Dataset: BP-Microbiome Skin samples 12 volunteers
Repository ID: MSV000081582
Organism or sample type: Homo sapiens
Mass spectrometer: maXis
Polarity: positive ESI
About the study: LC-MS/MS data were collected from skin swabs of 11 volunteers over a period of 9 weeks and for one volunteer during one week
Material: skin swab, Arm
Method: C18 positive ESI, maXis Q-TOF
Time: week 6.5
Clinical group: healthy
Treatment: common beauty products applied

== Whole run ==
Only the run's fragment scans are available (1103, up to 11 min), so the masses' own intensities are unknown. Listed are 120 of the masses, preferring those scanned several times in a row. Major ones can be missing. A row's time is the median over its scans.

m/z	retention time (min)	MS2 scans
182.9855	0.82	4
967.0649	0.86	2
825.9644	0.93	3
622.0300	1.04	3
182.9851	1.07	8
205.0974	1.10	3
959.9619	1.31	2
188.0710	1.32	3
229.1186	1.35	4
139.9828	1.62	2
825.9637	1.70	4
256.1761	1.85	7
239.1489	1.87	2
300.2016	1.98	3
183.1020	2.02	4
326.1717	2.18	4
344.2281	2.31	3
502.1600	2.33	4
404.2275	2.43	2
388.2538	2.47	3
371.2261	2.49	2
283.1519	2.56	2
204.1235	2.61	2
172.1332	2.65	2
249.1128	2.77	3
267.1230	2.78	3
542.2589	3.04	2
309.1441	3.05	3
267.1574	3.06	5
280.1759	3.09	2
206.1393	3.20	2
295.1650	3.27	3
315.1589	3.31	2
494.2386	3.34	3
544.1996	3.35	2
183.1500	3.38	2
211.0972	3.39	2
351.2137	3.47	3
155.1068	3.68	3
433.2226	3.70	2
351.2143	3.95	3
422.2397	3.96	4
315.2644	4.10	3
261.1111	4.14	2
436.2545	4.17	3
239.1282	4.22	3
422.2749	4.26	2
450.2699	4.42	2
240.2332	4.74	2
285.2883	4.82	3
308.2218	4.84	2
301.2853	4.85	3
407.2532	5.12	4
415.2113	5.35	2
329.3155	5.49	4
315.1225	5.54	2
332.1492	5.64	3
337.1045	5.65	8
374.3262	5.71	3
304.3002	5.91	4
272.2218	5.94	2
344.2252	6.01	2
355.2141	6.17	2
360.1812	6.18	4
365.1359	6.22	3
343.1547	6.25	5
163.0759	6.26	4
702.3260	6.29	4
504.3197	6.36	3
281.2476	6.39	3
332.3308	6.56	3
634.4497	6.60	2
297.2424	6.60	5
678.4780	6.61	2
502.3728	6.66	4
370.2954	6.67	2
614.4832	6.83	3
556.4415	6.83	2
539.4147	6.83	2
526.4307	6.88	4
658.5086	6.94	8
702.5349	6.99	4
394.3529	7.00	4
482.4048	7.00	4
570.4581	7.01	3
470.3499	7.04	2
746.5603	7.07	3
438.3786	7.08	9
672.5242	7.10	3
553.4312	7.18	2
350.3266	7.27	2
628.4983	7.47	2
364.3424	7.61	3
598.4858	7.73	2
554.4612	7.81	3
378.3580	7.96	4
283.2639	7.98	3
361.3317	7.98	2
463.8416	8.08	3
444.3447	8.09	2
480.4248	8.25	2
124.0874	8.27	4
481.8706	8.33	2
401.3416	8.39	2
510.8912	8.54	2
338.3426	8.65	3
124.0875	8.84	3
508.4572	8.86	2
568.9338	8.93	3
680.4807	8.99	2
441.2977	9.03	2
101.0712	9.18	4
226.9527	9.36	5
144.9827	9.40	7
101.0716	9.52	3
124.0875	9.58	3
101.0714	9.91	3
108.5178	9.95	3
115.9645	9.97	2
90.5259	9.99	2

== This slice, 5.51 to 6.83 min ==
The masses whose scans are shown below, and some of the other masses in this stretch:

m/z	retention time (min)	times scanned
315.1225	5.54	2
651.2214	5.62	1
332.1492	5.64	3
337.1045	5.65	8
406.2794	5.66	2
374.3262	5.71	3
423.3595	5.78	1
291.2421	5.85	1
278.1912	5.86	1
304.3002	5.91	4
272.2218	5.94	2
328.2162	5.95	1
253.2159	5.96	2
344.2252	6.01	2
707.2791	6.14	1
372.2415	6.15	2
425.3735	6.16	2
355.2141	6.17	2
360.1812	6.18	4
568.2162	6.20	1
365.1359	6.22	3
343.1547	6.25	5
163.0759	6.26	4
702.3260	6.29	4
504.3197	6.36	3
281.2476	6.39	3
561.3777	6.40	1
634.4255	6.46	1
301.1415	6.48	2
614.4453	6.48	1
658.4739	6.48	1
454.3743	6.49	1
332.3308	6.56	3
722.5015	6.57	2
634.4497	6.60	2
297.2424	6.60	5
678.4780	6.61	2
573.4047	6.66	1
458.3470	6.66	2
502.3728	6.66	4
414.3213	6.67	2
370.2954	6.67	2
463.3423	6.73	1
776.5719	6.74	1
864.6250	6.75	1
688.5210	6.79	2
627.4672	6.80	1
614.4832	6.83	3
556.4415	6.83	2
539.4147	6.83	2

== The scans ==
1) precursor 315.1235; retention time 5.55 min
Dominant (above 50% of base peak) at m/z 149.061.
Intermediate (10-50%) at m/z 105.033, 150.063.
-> Likely Diethylene glycol dibenzoate, O=C(OCCOCCOC(=O)c1ccccc1)c1ccccc1 (C18H18O5, [M+H]+). This scan alone may not settle the call. (p = 0.87).
Possible structures for C18H18O5 [M+H]+ (probability): Diethylene glycol dibenzoate, O=C(OCCOCCOC(=O)c1ccccc1)c1ccccc1 0.87; other 0.13
Peaks: 105.033 C7H5O+ benzoyl; 149.061 C9H9O2+

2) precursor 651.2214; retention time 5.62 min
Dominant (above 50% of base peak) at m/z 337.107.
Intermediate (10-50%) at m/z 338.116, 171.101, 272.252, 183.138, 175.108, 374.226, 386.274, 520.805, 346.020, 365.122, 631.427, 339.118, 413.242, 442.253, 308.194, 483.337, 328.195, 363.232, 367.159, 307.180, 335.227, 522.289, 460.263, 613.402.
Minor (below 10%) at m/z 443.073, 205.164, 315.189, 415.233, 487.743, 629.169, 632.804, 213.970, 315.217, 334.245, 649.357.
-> Elutes with scan 1, and the two masses fit one molecule, C18H18O5, as [M+H]+ there and [2M+Na]+ here. So this ion is probably C36H36NaO10+.
Peaks: 171.101 C9H15O3+; 175.108 C10H16NaO+; 183.138 C11H19O2+

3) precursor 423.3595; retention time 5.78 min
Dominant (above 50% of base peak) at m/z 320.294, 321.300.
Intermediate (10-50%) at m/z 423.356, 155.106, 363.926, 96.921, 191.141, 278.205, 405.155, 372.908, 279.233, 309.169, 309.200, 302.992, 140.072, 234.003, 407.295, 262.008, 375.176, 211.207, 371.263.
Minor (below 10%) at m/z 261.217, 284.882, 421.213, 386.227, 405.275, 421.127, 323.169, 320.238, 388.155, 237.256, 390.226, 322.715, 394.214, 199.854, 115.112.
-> Likely formula C25H46N2O3 ([M+H]+, ion C25H47N2O3+). This scan alone may not settle the call. (p = 0.77).
Possible structures for C25H46N2O3 [M+H]+ (probability): CCCCCC=CCC=CCCCCCCCC(=O)NCCC[N+](C)(C)CC(=O)[O-] 0.41; other 0.59
Peaks: 115.112 C7H15O+; 155.106 C9H15O2+; 191.141 C8H19N2O3+; 211.207 C14H27O+; 237.256 C17H33+; 261.217 C13H29N2O3+; 279.233 C18H31O2+; 320.294 C21H38NO+; 423.356 C25H47N2O3+ (precursor)

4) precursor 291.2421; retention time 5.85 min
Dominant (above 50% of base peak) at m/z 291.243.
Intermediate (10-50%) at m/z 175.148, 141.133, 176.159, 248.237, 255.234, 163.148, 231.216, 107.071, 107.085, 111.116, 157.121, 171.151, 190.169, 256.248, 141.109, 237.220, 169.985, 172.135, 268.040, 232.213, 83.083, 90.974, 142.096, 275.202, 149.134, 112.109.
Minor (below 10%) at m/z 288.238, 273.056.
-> Losses from the precursor: HNCO to 248.237. Low-mass fragments fit 163.148 C12H19+, 149.134 C11H17+, 111.116 C8H15+, 107.085 C8H11+. No confident formula. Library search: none.

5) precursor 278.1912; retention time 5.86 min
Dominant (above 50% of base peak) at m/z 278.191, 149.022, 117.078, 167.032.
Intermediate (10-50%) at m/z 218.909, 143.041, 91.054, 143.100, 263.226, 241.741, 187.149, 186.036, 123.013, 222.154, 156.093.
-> Best ion formula, uncertain: C20H24N+. This scan alone may not settle the call. Much of the strong signal is not assigned to this ion.

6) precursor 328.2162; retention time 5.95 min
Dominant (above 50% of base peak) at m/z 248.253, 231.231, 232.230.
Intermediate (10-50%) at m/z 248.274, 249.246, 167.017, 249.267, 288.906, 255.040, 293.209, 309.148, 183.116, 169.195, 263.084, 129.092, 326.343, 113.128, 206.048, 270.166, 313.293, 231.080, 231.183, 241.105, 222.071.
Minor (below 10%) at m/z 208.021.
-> Low-mass fragments fit 169.195 C12H25+. No confident formula. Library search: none.

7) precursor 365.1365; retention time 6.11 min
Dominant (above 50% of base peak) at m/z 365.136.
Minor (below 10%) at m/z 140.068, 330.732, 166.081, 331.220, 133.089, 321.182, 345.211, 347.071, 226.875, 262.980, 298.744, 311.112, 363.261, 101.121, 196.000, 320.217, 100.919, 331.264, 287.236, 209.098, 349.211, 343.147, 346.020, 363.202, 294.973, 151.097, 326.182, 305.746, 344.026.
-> Composition C20H22NaO5+; not identified further. Another ion of the same compound would help confirm this.

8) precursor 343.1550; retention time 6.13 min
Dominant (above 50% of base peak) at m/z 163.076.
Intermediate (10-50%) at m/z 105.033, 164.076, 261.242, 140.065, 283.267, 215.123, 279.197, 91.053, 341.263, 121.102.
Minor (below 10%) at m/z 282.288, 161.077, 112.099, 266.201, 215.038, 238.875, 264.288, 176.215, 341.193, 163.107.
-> Likely Di(propylene glycol) dibenzoate, CC(COCC(C)OC(=O)c1ccccc1)OC(=O)c1ccccc1 (C20H22O5, [M+H]+). (p = 0.83).
Possible structures for C20H22O5 [M+H]+ (probability): Di(propylene glycol) dibenzoate, CC(COCC(C)OC(=O)c1ccccc1)OC(=O)c1ccccc1 0.83; other 0.17
Peaks: 91.053 C7H7+; 105.033 C7H5O+ benzoyl; 121.102 C9H13+; 163.076 C10H11O2+

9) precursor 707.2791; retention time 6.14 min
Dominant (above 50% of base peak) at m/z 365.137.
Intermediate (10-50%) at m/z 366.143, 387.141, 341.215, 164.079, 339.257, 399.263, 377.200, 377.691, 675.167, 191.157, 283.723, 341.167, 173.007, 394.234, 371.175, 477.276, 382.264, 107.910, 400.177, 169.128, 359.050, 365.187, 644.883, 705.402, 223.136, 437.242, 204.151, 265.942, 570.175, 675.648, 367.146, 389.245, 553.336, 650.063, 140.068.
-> Best ion formula, uncertain: C40H44NaO10+. Another ion of the same compound would help confirm this.

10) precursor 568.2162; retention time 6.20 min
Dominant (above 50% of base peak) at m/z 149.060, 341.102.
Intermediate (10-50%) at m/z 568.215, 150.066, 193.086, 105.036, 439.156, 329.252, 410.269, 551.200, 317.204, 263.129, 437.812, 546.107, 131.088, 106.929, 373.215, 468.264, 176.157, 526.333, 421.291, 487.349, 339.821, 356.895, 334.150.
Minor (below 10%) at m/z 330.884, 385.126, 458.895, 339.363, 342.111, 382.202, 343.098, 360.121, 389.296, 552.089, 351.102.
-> Tentative formulas, best first: C29H40ClKN3O2S+, score 0.55. If right, neutral C29H40ClN3O2S, [M+K]+. If C29H40ClKN3O2S+: peaks explained: 389.296 C27H37N2+, 373.215 C26H29O2+, 351.102 C19H21ClKN2+, 342.111 C17H22ClKN3+, 329.252 C19H37O2S+, 263.129 C15H20ClN2+, 149.060 C9H9O2+, 131.088 C7H15S+, 106.929 HClKO2+. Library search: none.

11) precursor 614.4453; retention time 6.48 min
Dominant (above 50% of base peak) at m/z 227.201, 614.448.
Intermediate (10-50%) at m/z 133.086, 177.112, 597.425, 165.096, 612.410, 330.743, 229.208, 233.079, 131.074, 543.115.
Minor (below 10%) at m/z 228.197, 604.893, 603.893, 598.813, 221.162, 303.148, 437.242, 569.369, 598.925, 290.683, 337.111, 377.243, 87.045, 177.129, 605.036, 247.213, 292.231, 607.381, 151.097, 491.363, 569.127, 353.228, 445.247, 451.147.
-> Tentatively CCCCCCCCCCCC(=O)OCCOCCOCCOCCOCCOCCOCCOCCOCCO or a related isomer (C30H60O11, [M+NH4]+). (p = 0.55).
Peaks: 87.045 C4H7O2+; 133.086 C6H13O3+; 151.097 C6H15O4+; 177.112 C8H17O4+; 227.201 C14H27O2+; 228.197 C13H26NO2+; 233.079 C13H13O4+; 597.425 C30H61O11+ loss of NH3; 614.448 C30H64NO11+ (precursor)

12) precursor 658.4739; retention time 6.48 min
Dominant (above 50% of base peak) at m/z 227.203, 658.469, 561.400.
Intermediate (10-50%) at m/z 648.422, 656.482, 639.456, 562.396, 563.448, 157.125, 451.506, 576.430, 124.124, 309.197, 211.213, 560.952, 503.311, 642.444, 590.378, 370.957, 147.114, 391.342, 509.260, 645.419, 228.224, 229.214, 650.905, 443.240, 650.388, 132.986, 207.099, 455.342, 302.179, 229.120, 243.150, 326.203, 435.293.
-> Composition C32H68NO12+; not identified further. This scan alone may not settle the call. Much of the strong signal is not assigned to this ion.

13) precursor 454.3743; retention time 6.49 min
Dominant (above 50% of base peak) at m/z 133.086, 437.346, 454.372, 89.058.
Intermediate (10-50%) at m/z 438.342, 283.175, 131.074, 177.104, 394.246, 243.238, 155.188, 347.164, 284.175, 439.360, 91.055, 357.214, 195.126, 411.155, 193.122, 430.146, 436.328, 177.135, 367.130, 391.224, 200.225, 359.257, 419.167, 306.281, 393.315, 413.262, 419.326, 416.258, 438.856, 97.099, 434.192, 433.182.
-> Composition C23H52NO7+; not identified further. This scan alone may not settle the call.

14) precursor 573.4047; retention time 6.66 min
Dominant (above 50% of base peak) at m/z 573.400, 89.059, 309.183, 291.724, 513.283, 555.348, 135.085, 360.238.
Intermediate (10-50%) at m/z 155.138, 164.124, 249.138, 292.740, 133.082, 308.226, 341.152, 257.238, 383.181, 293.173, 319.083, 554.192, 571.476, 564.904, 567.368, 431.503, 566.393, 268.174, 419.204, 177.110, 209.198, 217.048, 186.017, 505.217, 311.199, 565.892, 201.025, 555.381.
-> Best ion formula, uncertain: C31H57O9+. Another ion of the same compound would help confirm this. Much of the strong signal is not assigned to this ion.

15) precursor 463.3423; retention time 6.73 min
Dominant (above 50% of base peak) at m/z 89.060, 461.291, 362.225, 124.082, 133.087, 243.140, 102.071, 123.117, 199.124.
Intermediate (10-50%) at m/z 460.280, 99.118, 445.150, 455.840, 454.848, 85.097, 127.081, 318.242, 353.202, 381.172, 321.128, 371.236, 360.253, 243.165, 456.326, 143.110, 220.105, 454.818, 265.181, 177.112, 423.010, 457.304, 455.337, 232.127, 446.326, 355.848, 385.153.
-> Best ion formula, uncertain: C28H47O5+. This scan alone may not settle the call. Much of the strong signal is not assigned to this ion.

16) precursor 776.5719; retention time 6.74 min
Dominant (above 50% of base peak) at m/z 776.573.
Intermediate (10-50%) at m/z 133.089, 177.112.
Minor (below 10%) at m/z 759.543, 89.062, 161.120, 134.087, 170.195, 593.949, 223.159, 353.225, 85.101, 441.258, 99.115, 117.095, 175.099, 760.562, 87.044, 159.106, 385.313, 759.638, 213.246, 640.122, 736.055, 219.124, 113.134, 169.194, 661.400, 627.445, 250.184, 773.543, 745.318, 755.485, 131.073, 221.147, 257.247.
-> Best ion formula, uncertain: C38H82NO14+.

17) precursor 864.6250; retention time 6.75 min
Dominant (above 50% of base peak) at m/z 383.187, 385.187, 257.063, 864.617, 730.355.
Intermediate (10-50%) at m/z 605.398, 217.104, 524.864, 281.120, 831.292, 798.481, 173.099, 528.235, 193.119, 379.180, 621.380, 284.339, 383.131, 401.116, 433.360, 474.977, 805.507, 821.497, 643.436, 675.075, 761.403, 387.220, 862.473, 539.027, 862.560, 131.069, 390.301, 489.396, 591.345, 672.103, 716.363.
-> Best ion formula, uncertain: C42H90NO16+. This scan alone may not settle the call. Much of the strong signal is not assigned to this ion.

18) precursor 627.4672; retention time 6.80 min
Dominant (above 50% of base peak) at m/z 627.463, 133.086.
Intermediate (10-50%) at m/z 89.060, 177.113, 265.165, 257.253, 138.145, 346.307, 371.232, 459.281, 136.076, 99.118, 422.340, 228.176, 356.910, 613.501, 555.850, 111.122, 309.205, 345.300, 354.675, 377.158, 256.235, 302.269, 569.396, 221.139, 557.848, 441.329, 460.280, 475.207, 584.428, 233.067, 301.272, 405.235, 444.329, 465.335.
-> [M+H]+ of C32H66O11; probably CCCCCCCCCCCCOCCOCCOCCOCCOCCOCCOCCOCCOCCOCCO or a near isomer.

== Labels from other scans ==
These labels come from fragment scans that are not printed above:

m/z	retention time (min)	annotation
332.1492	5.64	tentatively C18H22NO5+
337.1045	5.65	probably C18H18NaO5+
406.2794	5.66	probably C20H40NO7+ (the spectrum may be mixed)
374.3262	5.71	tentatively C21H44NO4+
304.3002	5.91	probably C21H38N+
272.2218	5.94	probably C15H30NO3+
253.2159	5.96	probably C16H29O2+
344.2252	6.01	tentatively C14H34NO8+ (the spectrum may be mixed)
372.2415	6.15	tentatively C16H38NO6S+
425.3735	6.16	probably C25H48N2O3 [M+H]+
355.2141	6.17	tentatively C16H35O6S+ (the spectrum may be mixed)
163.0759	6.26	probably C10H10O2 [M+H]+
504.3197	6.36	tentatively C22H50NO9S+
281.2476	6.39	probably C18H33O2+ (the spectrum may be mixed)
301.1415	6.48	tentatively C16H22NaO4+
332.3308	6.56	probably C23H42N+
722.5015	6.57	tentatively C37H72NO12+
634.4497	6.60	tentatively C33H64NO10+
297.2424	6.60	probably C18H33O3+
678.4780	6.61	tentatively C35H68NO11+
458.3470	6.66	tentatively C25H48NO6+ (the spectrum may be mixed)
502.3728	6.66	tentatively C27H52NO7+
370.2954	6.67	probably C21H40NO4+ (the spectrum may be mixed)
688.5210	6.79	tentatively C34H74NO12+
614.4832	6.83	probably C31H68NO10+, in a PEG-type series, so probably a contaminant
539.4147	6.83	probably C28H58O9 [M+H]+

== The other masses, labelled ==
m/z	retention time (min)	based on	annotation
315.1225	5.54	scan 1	likely Diethylene glycol dibenzoate, C18H18O5 [M+H]+, usually a lab contaminant
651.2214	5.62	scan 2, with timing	probably [2M+Na]+ of the molecule that gives 315.1225 (likely Diethylene glycol dibenzoate), usually a lab contaminant
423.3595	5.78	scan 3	probably C25H46N2O3 [M+H]+
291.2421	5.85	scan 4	unlabelled
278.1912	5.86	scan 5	tentatively C20H24N+ (the spectrum may be mixed)
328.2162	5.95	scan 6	unlabelled
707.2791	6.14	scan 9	tentatively C40H44NaO10+
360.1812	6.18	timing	probably [M+NH4]+ of the molecule that gives 343.1547 (likely Di(propylene glycol) dibenzoate), usually a lab contaminant
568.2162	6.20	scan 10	unlabelled
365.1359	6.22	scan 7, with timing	probably [M+Na]+ of the molecule that gives 343.1547 (likely Di(propylene glycol) dibenzoate), usually a lab contaminant
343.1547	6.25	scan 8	likely Di(propylene glycol) dibenzoate, C20H22O5 [M+H]+, usually a lab contaminant
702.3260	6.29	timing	probably [2M+NH4]+ of the molecule that gives 343.1547 (likely Di(propylene glycol) dibenzoate), usually a lab contaminant
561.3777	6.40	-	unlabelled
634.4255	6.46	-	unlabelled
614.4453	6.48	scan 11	tentatively CCCCCCCCCCCC(=O)OCCOCCOCCOCCOCCOCCOCCOCCOCCO or an isomer, C30H60O11 [M+NH4]+, usually a lab contaminant
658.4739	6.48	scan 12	probably C32H68NO12+ (the spectrum may be mixed)
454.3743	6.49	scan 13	probably C23H52NO7+
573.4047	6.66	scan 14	tentatively C31H57O9+ (the spectrum may be mixed)
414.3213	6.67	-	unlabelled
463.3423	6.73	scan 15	tentatively C28H47O5+ (the spectrum may be mixed)
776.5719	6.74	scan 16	tentatively C38H82NO14+
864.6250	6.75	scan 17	tentatively C42H90NO16+ (the spectrum may be mixed)
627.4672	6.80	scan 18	likely CCCCCCCCCCCCOCCOCCOCCOCCOCCOCCOCCOCCOCCOCCO or an isomer, C32H66O11 [M+H]+, usually a lab contaminant
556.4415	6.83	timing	probably [M+NH4]+ of the molecule that gives 539.4147 (C28H58O9)

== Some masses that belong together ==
- At 5.54 min, 2 masses probably come from one molecule, likely Diethylene glycol dibenzoate (C18H18O5), usually a lab contaminant: 315.1225 [M+H]+ and 651.2214 [2M+Na]+.
- At 6.25 min, 4 masses probably come from one molecule, likely Di(propylene glycol) dibenzoate (C20H22O5), usually a lab contaminant: 343.1547 [M+H]+, 365.1359 [M+Na]+, 360.1812 [M+NH4]+ and 702.3260 [2M+NH4]+.
- At 6.83 min, 2 masses probably come from one molecule, C28H58O9: 539.4147 [M+H]+ and 556.4415 [M+NH4]+.